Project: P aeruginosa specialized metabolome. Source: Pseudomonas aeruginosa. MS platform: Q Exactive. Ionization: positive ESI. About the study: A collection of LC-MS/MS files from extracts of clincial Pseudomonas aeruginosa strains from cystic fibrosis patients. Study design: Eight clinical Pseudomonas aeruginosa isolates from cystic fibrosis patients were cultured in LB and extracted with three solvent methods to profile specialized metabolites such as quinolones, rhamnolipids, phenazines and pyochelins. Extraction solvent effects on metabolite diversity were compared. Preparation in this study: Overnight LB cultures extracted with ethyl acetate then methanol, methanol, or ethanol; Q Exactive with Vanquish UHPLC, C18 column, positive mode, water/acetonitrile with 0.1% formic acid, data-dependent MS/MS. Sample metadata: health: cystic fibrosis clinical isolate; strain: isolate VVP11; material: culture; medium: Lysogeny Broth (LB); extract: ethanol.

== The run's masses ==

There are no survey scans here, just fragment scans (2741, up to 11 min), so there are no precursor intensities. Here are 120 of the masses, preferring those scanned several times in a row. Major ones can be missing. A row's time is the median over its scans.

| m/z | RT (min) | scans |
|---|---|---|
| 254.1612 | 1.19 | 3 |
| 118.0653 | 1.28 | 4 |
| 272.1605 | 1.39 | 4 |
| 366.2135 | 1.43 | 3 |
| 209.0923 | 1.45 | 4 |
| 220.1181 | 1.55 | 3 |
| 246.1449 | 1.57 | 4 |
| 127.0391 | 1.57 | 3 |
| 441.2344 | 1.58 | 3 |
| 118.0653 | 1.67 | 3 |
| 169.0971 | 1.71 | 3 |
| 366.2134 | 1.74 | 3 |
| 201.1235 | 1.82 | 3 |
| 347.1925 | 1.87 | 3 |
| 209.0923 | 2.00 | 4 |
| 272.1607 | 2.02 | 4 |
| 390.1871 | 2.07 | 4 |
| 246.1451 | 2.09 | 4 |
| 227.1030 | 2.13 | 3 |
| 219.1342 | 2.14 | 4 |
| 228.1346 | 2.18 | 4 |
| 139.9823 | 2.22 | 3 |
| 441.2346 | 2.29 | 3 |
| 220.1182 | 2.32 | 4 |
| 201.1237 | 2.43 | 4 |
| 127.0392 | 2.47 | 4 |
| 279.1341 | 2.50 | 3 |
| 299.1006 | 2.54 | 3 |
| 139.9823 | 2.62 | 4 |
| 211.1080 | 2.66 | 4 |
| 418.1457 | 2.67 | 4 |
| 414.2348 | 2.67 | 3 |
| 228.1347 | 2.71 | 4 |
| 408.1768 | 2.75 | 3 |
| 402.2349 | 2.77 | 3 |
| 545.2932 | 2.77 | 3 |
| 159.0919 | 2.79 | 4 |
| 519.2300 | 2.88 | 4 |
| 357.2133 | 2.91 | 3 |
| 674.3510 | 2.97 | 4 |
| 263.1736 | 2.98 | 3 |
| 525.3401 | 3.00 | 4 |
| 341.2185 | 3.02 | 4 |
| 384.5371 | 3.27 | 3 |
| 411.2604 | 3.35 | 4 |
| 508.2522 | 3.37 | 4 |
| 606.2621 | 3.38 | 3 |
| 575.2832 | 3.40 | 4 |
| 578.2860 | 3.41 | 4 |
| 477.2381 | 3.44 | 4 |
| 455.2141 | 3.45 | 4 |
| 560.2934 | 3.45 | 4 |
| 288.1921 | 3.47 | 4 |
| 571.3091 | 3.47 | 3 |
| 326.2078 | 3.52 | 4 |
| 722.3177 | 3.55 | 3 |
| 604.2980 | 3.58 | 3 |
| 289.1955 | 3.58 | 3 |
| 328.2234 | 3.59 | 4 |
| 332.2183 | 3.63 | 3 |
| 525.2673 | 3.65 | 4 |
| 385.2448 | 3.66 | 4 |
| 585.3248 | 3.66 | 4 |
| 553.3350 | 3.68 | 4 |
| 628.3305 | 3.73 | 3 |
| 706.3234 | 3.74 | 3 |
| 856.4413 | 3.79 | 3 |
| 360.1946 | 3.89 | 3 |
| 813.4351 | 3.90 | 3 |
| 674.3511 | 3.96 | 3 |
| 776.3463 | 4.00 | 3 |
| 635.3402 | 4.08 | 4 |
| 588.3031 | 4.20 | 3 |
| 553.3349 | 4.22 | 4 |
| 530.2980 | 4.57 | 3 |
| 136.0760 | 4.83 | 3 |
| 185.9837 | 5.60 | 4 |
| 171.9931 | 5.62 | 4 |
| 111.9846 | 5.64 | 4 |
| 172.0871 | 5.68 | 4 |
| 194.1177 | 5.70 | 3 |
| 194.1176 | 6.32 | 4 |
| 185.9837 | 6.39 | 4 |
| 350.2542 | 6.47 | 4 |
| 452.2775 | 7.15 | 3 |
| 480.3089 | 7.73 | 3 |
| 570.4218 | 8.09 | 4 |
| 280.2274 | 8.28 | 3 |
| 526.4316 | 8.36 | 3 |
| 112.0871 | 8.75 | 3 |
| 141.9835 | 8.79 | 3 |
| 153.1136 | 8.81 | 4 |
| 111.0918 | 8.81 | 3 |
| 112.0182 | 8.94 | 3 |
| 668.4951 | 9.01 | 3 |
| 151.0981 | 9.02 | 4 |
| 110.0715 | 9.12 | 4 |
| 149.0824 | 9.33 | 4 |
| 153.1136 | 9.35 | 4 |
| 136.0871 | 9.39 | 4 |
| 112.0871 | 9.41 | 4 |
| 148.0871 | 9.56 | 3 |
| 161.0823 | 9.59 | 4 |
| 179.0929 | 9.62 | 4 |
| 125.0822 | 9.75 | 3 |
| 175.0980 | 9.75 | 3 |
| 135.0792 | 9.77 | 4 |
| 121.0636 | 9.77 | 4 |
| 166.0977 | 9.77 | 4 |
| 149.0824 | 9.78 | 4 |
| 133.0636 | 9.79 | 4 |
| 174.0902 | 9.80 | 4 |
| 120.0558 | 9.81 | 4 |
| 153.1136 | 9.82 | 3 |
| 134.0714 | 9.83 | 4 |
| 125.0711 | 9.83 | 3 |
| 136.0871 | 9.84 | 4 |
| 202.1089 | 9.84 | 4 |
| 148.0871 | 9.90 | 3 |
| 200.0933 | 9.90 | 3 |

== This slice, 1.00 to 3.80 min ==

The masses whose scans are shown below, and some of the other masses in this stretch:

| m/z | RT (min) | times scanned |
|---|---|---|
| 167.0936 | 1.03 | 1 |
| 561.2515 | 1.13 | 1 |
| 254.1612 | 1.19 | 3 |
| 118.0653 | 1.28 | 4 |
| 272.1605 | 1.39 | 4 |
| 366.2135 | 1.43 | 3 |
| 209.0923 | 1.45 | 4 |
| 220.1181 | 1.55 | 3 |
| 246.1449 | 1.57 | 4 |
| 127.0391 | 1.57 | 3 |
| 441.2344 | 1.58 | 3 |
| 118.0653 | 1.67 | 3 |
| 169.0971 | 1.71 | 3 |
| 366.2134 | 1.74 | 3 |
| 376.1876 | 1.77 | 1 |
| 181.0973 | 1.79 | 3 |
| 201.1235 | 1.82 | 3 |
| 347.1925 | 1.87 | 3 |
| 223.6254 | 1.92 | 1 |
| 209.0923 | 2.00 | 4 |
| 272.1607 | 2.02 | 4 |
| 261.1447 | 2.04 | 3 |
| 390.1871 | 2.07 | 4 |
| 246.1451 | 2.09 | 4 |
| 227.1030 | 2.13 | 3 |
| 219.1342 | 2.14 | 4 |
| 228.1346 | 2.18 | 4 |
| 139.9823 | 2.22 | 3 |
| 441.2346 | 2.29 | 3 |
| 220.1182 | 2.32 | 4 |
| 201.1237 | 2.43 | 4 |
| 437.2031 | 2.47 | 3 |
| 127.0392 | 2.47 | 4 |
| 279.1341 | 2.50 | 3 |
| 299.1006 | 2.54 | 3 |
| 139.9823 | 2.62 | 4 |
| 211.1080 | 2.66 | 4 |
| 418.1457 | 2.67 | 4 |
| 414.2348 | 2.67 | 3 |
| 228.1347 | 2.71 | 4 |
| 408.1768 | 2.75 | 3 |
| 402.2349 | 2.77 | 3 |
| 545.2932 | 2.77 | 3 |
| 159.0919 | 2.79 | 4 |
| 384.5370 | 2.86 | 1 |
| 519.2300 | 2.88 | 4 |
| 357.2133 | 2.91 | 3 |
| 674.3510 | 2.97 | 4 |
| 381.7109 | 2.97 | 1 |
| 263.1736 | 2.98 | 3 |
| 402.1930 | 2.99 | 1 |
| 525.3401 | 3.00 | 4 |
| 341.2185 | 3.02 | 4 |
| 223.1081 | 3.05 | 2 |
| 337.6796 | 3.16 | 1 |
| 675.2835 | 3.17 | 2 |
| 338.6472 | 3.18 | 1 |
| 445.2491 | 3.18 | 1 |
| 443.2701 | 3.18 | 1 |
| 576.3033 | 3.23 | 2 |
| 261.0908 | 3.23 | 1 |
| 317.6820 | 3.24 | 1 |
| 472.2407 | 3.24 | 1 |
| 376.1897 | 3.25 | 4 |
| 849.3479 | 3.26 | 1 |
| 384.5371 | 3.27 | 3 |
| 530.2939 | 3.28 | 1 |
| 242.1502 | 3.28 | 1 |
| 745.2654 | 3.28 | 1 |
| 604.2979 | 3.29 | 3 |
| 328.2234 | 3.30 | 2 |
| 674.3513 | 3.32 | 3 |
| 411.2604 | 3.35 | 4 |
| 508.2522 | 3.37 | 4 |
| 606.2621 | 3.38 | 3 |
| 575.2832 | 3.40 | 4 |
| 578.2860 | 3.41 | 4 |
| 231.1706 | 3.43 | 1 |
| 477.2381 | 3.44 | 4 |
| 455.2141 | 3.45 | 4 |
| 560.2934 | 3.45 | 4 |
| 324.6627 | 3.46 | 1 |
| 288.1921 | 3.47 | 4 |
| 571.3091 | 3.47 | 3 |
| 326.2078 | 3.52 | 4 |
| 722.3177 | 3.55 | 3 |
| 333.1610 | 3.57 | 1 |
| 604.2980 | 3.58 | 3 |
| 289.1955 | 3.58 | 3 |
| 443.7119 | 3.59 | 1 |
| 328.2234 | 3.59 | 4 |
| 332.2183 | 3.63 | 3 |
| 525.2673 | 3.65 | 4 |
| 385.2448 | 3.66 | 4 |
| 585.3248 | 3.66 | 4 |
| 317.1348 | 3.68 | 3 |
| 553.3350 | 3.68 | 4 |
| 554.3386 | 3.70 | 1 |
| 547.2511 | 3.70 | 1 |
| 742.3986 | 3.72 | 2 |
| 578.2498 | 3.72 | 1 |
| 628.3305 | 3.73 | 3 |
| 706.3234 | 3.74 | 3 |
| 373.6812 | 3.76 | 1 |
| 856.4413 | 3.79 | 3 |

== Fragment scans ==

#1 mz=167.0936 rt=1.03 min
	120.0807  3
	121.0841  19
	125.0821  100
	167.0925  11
Tentative composition C7H11N4O+.
Candidates for C7H10N4O [M+H]+, with the chance of each: CC(=O)Nc1nc(C)nc(C)n1 (in silico) (0.15) | CC(=O)Nc1nnc(C)c(C)n1 (in silico) (0.03) | something else (0.82)
Peak formulas, by exact mass: 167.0925 C7H11N4O+ (precursor) | 125.0821 C5H9N4+

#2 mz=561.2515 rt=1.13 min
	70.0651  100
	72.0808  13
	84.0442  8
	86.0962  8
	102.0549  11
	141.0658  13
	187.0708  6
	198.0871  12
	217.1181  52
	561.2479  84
Small ions: 141.0658 C6H9N2O2+, 102.0549 C4H8NO2+, 86.0962 C5H12N+, 84.0442 C4H6NO+, 72.0808 C4H10N+, 70.0651 C4H8N+. Candidate ion formulas, none certain: C22H37N6O11+, score 0.16. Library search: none.

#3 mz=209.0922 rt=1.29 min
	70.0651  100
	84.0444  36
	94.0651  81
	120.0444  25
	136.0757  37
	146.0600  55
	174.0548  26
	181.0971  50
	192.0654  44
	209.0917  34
Likely Kynurenine, Nc1ccccc1C(=O)CC(N)C(=O)O (C10H12N2O3, [M+H]+).
Candidates for C10H12N2O3 [M+H]+, with the chance of each: Kynurenine, Nc1ccccc1C(=O)CC(N)C(=O)O (0.82) | something else (0.18)
Peak formulas, by exact mass: 209.0917 C10H13N2O3+ (precursor) | 192.0654 C10H10NO3+ | 181.0971 C9H13N2O2+ | 174.0548 C10H8NO2+ | 146.0600 C9H8NO+ | 136.0757 C8H10NO+ from *CC(=O)c1ccccc1N | 120.0444 C7H6NO+ from *C(=O)c1ccccc1N | 94.0651 C6H8N+ from *c1ccccc1N | 84.0444 C4H6NO+ | 70.0651 C4H8N+

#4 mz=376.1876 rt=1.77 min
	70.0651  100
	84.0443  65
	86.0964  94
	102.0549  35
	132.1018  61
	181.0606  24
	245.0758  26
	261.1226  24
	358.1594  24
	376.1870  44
[M+H]+ of C19H25N3O5; a weak lead is Pro-Tyr-Pro, O=C(NC(Cc1ccc(O)cc1)C(=O)N1CCCC1C(=O)O)C1CCCN1 or something close to it.
Candidates for C19H25N3O5 [M+H]+, with the chance of each: Pro-Tyr-Pro, O=C(NC(Cc1ccc(O)cc1)C(=O)N1CCCC1C(=O)O)C1CCCN1 (0.12) | something else (0.88)
Peak formulas, by exact mass: 376.1870 C19H26N3O5+ (precursor) | 261.1226 C14H17N2O3+ | 181.0606 C8H9N2O3+ | 132.1018 C6H14NO2+ | 102.0549 C4H8NO2+ | 86.0964 C5H12N+ | 84.0443 C4H6NO+ | 70.0651 C4H8N+

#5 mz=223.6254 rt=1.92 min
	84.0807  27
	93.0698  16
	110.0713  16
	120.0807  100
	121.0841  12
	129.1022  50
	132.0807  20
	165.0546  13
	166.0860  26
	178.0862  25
Formula: undetermined. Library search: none.

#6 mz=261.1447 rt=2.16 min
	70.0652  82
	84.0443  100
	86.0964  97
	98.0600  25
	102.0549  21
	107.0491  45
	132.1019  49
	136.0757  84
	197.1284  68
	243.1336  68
[M+H]+ of C11H20N2O5; a weak lead is gamma-Glutamylleucine, CC(C)CC(NC(=O)CCC(N)C(=O)O)C(=O)O or something close to it.
Candidates for C11H20N2O5 [M+H]+, with the chance of each: gamma-Glutamylleucine, CC(C)CC(NC(=O)CCC(N)C(=O)O)C(=O)O (0.21) | gamma-Glu-Ile, CCC(C)C(NC(=O)CCC(N)C(=O)O)C(=O)O (0.05) | something else (0.74)
Peak formulas, by exact mass: 243.1336 C11H19N2O4+ | 197.1284 C10H17N2O2+ | 136.0757 C8H10NO+ | 132.1019 C6H14NO2+ | 107.0491 C7H7O+ | 102.0549 C4H8NO2+ | 98.0600 C5H8NO+ | 86.0964 C5H12N+ | 84.0443 C4H6NO+ | 70.0652 C4H8N+

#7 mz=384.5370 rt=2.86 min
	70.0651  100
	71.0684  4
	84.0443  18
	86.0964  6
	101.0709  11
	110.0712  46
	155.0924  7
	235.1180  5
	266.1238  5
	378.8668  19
Small ions: 155.0924 C6H11N4O+, 110.0712 C5H8N3+, 101.0709 C4H9N2O+, 86.0964 C5H12N+, 84.0443 C4H6NO+, 70.0651 C4H8N+. Formula: undetermined. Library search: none.

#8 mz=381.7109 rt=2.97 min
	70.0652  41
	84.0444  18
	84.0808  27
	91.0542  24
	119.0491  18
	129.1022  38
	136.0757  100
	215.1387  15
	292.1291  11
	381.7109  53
Small ions: 136.0757 C8H10NO+, 129.1022 C6H13N2O+, 91.0542 C7H7+, 84.0808 C5H10N+, 84.0444 C4H6NO+, 70.0652 C4H8N+. Formula: undetermined. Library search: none.

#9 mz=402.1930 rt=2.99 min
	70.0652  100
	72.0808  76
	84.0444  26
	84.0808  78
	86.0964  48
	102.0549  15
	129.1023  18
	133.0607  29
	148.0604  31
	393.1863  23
Small ions: 148.0604 C5H10NO4+, 129.1023 C6H13N2O+, 102.0549 C4H8NO2+, 86.0964 C5H12N+, 84.0808 C5H10N+, 84.0444 C4H6NO+, 72.0808 C4H10N+, 70.0652 C4H8N+. Formula: undetermined. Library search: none.

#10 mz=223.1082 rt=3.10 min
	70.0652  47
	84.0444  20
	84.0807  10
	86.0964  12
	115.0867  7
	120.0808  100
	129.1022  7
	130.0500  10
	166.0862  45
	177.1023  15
[M+H]+ of C11H14N2O3; probably Glycyl-phenylalanine, NCC(=O)NC(Cc1ccccc1)C(=O)O or a near isomer.
Peak formulas, by exact mass: 177.1023 C10H13N2O+ | 166.0862 C9H12NO2+ | 130.0500 C5H8NO3+ | 120.0808 C8H10N+ | 115.0867 C5H11N2O+ | 86.0964 C5H12N+ | 84.0807 C5H10N+ | 84.0444 C4H6NO+ | 70.0652 C4H8N+

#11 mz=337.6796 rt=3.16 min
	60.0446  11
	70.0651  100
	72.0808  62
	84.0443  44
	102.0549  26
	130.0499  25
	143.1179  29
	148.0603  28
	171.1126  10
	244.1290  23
Small ions: 130.0499 C5H8NO3+, 102.0549 C4H8NO2+, 84.0443 C4H6NO+, 72.0808 C4H10N+, 70.0651 C4H8N+, 60.0446 C2H6NO+. Formula: undetermined. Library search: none.

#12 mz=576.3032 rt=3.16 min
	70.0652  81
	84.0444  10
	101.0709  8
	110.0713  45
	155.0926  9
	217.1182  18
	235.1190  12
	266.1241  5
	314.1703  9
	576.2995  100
Ion C28H42N5O8+, likely [M+H]+ of C28H41N5O8; structure open.
Peak formulas, by exact mass: 576.2995 C28H42N5O8+ (precursor) | 314.1703 C14H24N3O5+ | 235.1190 C11H15N4O2+ | 217.1182 C9H17N2O4+ | 155.0926 C6H11N4O+ | 110.0713 C5H8N3+ | 101.0709 C4H9N2O+ | 84.0444 C4H6NO+ | 70.0652 C4H8N+

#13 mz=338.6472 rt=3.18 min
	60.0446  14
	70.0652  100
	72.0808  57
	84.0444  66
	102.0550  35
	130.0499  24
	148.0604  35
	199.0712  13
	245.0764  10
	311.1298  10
Small ions: 130.0499 C5H8NO3+, 102.0550 C4H8NO2+, 84.0444 C4H6NO+, 72.0808 C4H10N+, 70.0652 C4H8N+, 60.0446 C2H6NO+. Formula: undetermined. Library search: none.

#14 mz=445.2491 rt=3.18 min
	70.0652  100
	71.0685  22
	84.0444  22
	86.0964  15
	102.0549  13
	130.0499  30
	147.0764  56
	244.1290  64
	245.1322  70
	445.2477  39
Ion C19H34N5O7+, likely [M+H]+ of C19H33N5O7; structure open. What was isolated is the M+1 isotope of that ion.

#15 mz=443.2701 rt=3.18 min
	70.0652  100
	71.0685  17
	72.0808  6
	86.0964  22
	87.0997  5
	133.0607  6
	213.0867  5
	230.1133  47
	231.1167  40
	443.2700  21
Ion C20H36N5O6+, likely [M+H]+ of C20H35N5O6; structure open. What was isolated is the M+1 isotope of that ion.

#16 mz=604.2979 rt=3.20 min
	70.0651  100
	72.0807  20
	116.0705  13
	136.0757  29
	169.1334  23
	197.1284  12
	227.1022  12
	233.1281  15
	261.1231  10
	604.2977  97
[M+H]+ of C29H41N5O9; probably beta-casochemotide-1, CC(C)C(NC(=O)C1CCCN1C(=O)C(N)Cc1ccc(O)cc1)C(=O)NC(CCC(=O)O)C(=O)N1CCCC1C(=O)O or a near isomer. Likely class: Polypeptides.
Peak formulas, by exact mass: 604.2977 C29H42N5O9+ (precursor) | 261.1231 C14H17N2O3+ | 233.1281 C13H17N2O2+ | 227.1022 C10H15N2O4+ | 197.1284 C10H17N2O2+ | 169.1334 C9H17N2O+ | 136.0757 C8H10NO+ | 116.0705 C5H10NO2+ | 72.0807 C4H10N+ | 70.0651 C4H8N+

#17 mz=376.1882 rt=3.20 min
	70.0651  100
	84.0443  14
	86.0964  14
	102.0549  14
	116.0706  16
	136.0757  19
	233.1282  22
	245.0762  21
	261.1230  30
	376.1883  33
[M+H]+ of C19H25N3O5; a weak lead is Pro-Tyr-Pro, O=C(NC(Cc1ccc(O)cc1)C(=O)N1CCCC1C(=O)O)C1CCCN1 or something close to it.
Peak formulas, by exact mass: 376.1883 C19H26N3O5+ (precursor) | 261.1230 C14H17N2O3+ | 233.1282 C13H17N2O2+ | 136.0757 C8H10NO+ | 116.0706 C5H10NO2+ | 102.0549 C4H8NO2+ | 86.0964 C5H12N+ | 84.0443 C4H6NO+ | 70.0651 C4H8N+

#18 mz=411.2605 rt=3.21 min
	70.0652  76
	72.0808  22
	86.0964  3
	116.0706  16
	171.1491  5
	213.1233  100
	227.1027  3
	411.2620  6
[M+H]+ of C20H34N4O5; probably CC(C)C(N)C(=O)NC(C(=O)N1CCCC1C(=O)N1CCCC1C(=O)O)C(C)C or a near isomer.
Peak formulas, by exact mass: 411.2620 C20H35N4O5+ (precursor) | 213.1233 C10H17N2O3+ | 171.1491 C9H19N2O+ | 116.0706 C5H10NO2+ | 72.0808 C4H10N+ | 70.0652 C4H8N+

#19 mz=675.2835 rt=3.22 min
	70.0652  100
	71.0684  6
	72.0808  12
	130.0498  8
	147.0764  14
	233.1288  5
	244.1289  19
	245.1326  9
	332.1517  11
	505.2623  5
Ion C27H43N6O14+, likely [M+H]+ of C27H42N6O14; structure open. This scan alone may not settle the call.
Peak formulas, by exact mass: 505.2623 C20H37N6O9+ | 332.1517 C21H20N2O2+• | 244.1289 C10H18N3O4+ | 233.1288 C13H17N2O2+ | 147.0764 C5H11N2O3+ | 130.0498 C5H8NO3+ | 72.0808 C4H10N+ | 70.0652 C4H8N+

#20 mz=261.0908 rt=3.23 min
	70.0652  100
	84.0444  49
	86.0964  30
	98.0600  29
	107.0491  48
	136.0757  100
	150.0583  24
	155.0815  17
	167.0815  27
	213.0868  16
[M+H]+ of C10H16N2O4S; a weak lead is PyroGlu-Met, CSCCC(NC(=O)C1CCC(=O)N1)C(=O)O or something close to it.
Peak formulas, by exact mass: 213.0868 C9H13N2O4+ | 167.0815 C8H11N2O2+ | 155.0815 C7H11N2O2+ | 150.0583 C5H12NO2S+ | 136.0757 C8H10NO+ | 107.0491 C7H7O+ | 98.0600 C5H8NO+ | 86.0964 C5H12N+ | 84.0444 C4H6NO+ | 70.0652 C4H8N+

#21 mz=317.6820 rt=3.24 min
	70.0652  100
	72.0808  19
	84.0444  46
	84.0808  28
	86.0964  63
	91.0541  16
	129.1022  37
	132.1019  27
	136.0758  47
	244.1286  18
Small ions: 91.0541 C7H7+, 86.0964 C5H12N+, 84.0808 C5H10N+, 84.0444 C4H6NO+, 72.0808 C4H10N+, 70.0652 C4H8N+. Formula: undetermined. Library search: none.

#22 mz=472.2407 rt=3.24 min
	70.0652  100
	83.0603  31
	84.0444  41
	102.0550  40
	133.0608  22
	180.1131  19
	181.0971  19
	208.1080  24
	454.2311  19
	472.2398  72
Ion C20H34N5O8+, likely [M+H]+ of C20H33N5O8; structure open.
Candidates for C20H33N5O8 [M+H]+, with the chance of each: CC(C)C(NC(=O)C(CCC(=O)O)NC(=O)C1CCCN1C(=O)C(N)CCC(N)=O)C(=O)O (in silico) (0.08) | CC(C)C(NC(=O)C(CCC(=O)O)NC(=O)C(CCC(N)=O)NC(=O)C1CCCN1)C(=O)O (in silico) (0.03) | something else (0.89)
Peak formulas, by exact mass: 472.2398 C20H34N5O8+ (precursor) | 208.1080 C10H14N3O2+ | 181.0971 C9H13N2O2+ | 180.1131 C9H14N3O+ | 133.0608 C4H9N2O3+ | 102.0550 C4H8NO2+ | 84.0444 C4H6NO+ | 83.0603 C4H7N2+ | 70.0652 C4H8N+

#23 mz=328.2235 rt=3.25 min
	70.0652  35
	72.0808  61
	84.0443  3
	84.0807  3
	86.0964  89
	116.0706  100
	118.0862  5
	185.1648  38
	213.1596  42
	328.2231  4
Ion C16H30N3O4+, likely [M+H]+ of C16H29N3O4; structure open.
Candidates for C16H29N3O4 [M+H]+, with the chance of each: Ile-Val-Pro, CCC(C)C(N)C(=O)NC(C(=O)N1CCCC1C(=O)O)C(C)C (0.10) | Val-Ile-Pro, CCC(C)C(NC(=O)C(N)C(C)C)C(=O)N1CCCC1C(=O)O (0.08) | Leu-Val-Pro, CC(C)CC(N)C(=O)NC(C(=O)N1CCCC1C(=O)O)C(C)C (0.06) | Val-Leu-Pro, CC(C)CC(NC(=O)C(N)C(C)C)C(=O)N1CCCC1C(=O)O (0.04) | something else (0.72)
Peak formulas, by exact mass: 328.2231 C16H30N3O4+ (precursor) | 213.1596 C11H21N2O2+ | 185.1648 C10H21N2O+ | 118.0862 C5H12NO2+ | 116.0706 C5H10NO2+ | 86.0964 C5H12N+ | 72.0808 C4H10N+ | 70.0652 C4H8N+

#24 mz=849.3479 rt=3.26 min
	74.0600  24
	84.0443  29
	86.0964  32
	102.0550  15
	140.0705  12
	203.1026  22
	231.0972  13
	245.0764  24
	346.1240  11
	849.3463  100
Small ions: 140.0705 C7H10NO2+, 102.0550 C4H8NO2+, 86.0964 C5H12N+, 84.0443 C4H6NO+, 74.0600 C3H8NO+. Formula: undetermined. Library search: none.

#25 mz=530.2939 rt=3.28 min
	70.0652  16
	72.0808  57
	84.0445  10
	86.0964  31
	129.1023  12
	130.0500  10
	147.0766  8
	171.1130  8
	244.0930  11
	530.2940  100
[M+H]+ of C22H39N7O8; a weak lead is CCC(C)C(N)C(=O)NCC(=O)NC(C(=O)NC(CC(N)=O)C(=O)NC(CCC(N)=O)C(=O)O)C(C)C or something close to it.
Candidates for C22H39N7O8 [M+H]+, with the chance of each: CCC(C)C(N)C(=O)NCC(=O)NC(C(=O)NC(CC(N)=O)C(=O)NC(CCC(N)=O)C(=O)O)C(C)C (0.31) | something else (0.69)
Peak formulas, by exact mass: 530.2940 C22H40N7O8+ (precursor) | 244.0930 C9H14N3O5+ | 171.1130 C8H15N2O2+ | 147.0766 C5H11N2O3+ | 130.0500 C5H8NO3+ | 129.1023 C6H13N2O+ | 86.0964 C5H12N+ | 84.0445 C4H6NO+ | 72.0808 C4H10N+ | 70.0652 C4H8N+

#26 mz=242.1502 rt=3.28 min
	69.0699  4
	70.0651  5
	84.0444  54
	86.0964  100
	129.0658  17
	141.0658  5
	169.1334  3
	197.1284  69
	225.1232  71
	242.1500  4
[M+H]+ of C11H19N3O3; a weak lead is CC(C)CC1NC(=O)C(CCC(N)=O)NC1=O or something close to it.
Peak formulas, by exact mass: 242.1500 C11H20N3O3+ (precursor) | 225.1232 C11H17N2O3+ | 197.1284 C10H17N2O2+ | 141.0658 C6H9N2O2+ | 129.0658 C5H9N2O2+ | 86.0964 C5H12N+ | 84.0444 C4H6NO+ | 70.0651 C4H8N+ | 69.0699 C5H9+

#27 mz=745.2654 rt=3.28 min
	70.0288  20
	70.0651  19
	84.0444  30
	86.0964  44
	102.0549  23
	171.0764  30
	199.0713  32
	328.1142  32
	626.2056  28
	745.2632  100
Small ions: 171.0764 C7H11N2O3+, 102.0549 C4H8NO2+, 86.0964 C5H12N+, 84.0444 C4H6NO+, 70.0651 C4H8N+, 70.0288 C3H4NO+. Formula: undetermined. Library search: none.

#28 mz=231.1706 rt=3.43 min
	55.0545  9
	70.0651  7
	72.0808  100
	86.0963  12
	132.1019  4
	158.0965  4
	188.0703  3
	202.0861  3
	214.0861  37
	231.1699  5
[M+H]+ of C11H22N2O3; a weak lead is ValylIsoleucine, CCC(C)C(NC(=O)C(N)C(C)C)C(=O)O or something close to it. Likely class: Carboxylic acids and derivatives. This scan alone may not settle the call.
Peak formulas, by exact mass: 231.1699 C11H23N2O3+ (precursor) | 86.0963 C5H12N+ | 72.0808 C4H10N+ | 70.0651 C4H8N+ | 55.0545 C4H7+

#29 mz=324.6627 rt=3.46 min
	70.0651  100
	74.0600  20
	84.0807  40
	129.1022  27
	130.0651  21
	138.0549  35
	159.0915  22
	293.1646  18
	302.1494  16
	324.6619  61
Small ions: 84.0807 C5H10N+, 74.0600 C3H8NO+, 70.0651 C4H8N+. Formula: undetermined. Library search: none.

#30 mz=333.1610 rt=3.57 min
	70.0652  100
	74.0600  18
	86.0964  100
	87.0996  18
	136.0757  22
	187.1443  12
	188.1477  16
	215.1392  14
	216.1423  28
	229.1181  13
Small ions: 136.0757 C8H10NO+, 86.0964 C5H12N+, 74.0600 C3H8NO+, 70.0652 C4H8N+. Formula: undetermined. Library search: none.

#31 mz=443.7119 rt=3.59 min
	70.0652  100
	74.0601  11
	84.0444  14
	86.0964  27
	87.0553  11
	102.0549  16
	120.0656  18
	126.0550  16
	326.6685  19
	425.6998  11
Mass differences fit H2O to 425.6998. Small ions: 126.0550 C6H8NO2+, 120.0656 C4H10NO3+, 102.0549 C4H8NO2+, 87.0553 C3H7N2O+, 86.0964 C5H12N+, 84.0444 C4H6NO+, 74.0601 C3H8NO+, 70.0652 C4H8N+. Formula: undetermined. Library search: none.

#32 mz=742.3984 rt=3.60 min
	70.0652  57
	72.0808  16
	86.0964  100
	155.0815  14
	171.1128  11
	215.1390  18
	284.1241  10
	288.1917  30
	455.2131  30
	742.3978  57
Ion C33H56N7O12+, likely [M+H]+ of C33H55N7O12; structure open.
Peak formulas, by exact mass: 742.3978 C33H56N7O12+ (precursor) | 288.1917 C13H26N3O4+ | 284.1241 C12H18N3O5+ | 215.1390 C10H19N2O3+ | 171.1128 C8H15N2O2+ | 155.0815 C7H11N2O2+ | 86.0964 C5H12N+ | 72.0808 C4H10N+ | 70.0652 C4H8N+

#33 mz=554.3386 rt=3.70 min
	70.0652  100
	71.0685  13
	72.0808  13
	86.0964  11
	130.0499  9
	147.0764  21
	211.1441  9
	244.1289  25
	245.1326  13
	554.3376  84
Composition C26H45N6O7+; not identified further. What was isolated is the M+1 isotope of that ion.

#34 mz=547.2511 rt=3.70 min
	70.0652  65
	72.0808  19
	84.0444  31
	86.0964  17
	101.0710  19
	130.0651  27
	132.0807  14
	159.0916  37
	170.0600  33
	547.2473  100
Candidate ion formulas, none certain: C25H35N6O8+, score 0.51. If right, neutral C25H34N6O8, [M+H]+. Under C25H35N6O8+: fragment formulas: 170.0600 C11H8NO+, 159.0916 C10H11N2+, 132.0807 C9H10N+, 130.0651 C9H8N+, 101.0710 C4H9N2O+, 86.0964 C5H12N+, 84.0444 C4H6NO+, 72.0808 C4H10N+, 70.0652 C4H8N+. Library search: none.

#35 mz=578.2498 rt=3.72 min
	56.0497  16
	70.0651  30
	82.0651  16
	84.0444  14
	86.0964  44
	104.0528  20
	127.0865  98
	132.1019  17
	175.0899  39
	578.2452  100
Small ions: 132.1019 C6H14NO2+, 127.0865 C6H11N2O+, 86.0964 C5H12N+, 84.0444 C4H6NO+, 82.0651 C5H8N+, 70.0651 C4H8N+, 56.0497 C3H6N+. Candidate ion formulas, none certain: C23H40N5O10S+, score 0.12. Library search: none.

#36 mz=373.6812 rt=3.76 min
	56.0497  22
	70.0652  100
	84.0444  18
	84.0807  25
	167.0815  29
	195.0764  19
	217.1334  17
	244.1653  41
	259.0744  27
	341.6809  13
Small ions: 167.0815 C8H11N2O2+, 84.0807 C5H10N+, 84.0444 C4H6NO+, 70.0652 C4H8N+, 56.0497 C3H6N+. Formula: undetermined. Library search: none.

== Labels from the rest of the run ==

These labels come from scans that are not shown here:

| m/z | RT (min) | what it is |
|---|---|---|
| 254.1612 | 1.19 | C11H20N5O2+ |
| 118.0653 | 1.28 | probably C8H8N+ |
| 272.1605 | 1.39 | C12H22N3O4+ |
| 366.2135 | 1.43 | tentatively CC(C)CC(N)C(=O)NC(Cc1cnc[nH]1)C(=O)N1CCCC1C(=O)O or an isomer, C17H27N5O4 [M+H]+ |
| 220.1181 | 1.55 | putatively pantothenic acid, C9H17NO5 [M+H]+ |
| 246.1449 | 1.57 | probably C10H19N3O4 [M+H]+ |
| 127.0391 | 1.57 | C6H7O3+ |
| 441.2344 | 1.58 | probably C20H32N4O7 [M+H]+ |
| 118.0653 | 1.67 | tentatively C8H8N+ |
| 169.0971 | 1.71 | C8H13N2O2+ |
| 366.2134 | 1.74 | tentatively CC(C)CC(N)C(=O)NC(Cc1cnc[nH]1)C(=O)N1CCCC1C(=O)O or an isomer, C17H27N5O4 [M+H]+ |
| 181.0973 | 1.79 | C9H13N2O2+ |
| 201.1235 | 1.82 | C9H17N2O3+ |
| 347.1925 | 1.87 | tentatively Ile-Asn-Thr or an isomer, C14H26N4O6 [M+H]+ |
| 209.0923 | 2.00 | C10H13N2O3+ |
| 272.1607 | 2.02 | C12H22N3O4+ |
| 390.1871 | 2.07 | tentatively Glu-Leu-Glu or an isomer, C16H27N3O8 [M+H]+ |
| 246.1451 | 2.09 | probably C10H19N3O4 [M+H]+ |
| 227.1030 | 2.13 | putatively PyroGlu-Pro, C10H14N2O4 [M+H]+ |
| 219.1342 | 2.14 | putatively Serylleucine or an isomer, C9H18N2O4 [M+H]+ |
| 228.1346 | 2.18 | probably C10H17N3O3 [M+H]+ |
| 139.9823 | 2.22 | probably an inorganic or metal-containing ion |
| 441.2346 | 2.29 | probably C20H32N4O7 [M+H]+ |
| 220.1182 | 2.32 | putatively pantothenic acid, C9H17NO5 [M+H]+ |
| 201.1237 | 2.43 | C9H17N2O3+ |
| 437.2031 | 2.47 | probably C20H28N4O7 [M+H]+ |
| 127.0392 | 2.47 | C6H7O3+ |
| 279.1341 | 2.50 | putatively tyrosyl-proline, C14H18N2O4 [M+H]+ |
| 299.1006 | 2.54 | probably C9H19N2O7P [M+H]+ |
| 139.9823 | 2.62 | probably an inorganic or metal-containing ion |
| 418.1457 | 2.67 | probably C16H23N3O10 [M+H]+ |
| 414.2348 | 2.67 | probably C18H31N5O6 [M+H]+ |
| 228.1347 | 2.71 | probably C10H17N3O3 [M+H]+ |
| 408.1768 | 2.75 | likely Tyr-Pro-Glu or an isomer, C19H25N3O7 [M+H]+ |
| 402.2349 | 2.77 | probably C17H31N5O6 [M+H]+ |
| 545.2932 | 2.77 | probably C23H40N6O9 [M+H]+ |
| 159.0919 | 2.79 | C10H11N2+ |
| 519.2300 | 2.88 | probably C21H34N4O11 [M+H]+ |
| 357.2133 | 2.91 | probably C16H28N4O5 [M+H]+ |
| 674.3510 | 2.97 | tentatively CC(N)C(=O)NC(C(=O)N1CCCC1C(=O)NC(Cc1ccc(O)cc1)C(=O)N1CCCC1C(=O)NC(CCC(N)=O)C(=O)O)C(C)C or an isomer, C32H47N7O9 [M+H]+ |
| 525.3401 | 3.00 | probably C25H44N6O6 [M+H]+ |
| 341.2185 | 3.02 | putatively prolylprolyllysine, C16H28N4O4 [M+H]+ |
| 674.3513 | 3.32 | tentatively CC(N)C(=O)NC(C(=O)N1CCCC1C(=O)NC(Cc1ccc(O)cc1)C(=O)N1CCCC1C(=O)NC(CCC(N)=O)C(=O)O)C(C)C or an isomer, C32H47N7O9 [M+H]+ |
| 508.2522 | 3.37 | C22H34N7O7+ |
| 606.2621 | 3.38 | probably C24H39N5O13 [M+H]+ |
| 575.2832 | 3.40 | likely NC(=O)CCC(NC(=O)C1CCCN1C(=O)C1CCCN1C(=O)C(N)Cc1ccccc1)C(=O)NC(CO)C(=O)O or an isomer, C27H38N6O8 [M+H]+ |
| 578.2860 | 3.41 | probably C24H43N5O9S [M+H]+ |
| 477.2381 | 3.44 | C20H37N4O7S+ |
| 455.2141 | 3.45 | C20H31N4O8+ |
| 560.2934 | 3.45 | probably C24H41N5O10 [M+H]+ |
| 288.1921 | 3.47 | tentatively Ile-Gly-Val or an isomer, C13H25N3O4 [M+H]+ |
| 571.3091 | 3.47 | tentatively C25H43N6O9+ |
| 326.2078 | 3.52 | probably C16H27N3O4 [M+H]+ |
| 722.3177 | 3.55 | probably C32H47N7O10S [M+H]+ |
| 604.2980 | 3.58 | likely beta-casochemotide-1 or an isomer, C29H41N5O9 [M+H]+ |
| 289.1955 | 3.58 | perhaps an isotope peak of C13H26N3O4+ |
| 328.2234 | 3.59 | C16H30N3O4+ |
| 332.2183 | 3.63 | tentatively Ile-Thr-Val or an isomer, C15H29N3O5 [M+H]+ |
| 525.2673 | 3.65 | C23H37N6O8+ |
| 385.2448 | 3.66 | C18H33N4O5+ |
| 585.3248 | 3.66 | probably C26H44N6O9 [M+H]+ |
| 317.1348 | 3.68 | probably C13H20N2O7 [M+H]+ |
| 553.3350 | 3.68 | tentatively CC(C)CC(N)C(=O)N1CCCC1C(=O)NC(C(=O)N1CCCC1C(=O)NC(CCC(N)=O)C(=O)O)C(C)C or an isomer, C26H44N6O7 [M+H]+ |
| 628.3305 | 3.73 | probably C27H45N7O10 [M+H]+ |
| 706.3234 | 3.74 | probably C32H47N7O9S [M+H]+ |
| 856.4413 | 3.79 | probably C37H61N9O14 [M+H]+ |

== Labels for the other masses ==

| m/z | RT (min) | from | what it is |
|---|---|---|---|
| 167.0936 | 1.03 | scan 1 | tentatively C7H11N4O+ |
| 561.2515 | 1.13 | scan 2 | unknown |
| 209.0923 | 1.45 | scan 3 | likely Kynurenine, C10H12N2O3 [M+H]+ |
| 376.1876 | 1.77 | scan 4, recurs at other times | tentatively Pro-Tyr-Pro or an isomer, C19H25N3O5 [M+H]+ (perhaps background, or a peak's tail) |
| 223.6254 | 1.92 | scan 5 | unknown |
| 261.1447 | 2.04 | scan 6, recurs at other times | tentatively gamma-Glutamylleucine or an isomer, C11H20N2O5 [M+H]+ (perhaps background, or a peak's tail) |
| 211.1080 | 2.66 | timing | probably [M+H-NH3]+ of the molecule that gives 228.1347 (C10H17N3O3) |
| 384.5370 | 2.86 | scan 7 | unknown |
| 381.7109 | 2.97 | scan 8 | unknown |
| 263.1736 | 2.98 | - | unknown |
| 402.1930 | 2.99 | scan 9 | unknown |
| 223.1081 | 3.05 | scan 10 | likely Glycyl-phenylalanine or an isomer, C11H14N2O3 [M+H]+ |
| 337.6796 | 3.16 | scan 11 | unknown |
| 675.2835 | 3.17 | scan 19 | probably C27H42N6O14 [M+H]+ |
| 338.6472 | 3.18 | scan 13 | unknown |
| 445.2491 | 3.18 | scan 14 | perhaps an isotope peak of C19H34N5O7+ |
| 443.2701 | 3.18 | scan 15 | perhaps an isotope peak of C20H36N5O6+ |
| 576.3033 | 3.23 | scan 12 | probably C28H41N5O8 [M+H]+ |
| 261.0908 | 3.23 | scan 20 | tentatively PyroGlu-Met or an isomer, C10H16N2O4S [M+H]+ |
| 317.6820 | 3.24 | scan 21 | unknown |
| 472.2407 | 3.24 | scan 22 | probably C20H33N5O8 [M+H]+ |
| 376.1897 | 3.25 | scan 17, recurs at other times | tentatively Pro-Tyr-Pro or an isomer, C19H25N3O5 [M+H]+ (perhaps background, or a peak's tail) |
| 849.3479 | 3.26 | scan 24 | unknown |
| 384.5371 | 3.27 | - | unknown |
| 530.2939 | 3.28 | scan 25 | tentatively CCC(C)C(N)C(=O)NCC(=O)NC(C(=O)NC(CC(N)=O)C(=O)NC(CCC(N)=O)C(=O)O)C(C)C or an isomer, C22H39N7O8 [M+H]+ |
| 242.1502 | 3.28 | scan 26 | tentatively CC(C)CC1NC(=O)C(CCC(N)=O)NC1=O or an isomer, C11H19N3O3 [M+H]+ |
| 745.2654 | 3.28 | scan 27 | unknown |
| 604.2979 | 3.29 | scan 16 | likely beta-casochemotide-1 or an isomer, C29H41N5O9 [M+H]+ |
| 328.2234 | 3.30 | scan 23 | probably C16H29N3O4 [M+H]+ |
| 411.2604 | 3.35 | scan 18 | likely CC(C)C(N)C(=O)NC(C(=O)N1CCCC1C(=O)N1CCCC1C(=O)O)C(C)C or an isomer, C20H34N4O5 [M+H]+ |
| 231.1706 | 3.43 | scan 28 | tentatively ValylIsoleucine or an isomer, C11H22N2O3 [M+H]+ |
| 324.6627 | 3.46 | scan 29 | unknown |
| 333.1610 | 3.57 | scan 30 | unknown |
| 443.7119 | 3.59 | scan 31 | unknown |
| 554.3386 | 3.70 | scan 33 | perhaps an isotope peak of C26H45N6O7+ |
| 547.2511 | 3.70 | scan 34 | unknown |
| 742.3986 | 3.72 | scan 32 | probably C33H55N7O12 [M+H]+ |
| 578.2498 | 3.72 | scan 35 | unknown |
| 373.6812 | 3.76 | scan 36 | unknown |

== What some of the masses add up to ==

- At 2.71 min, 2 masses probably come from one molecule, C10H17N3O3: 228.1347 [M+H]+ and 211.1080 [M+H-NH3]+.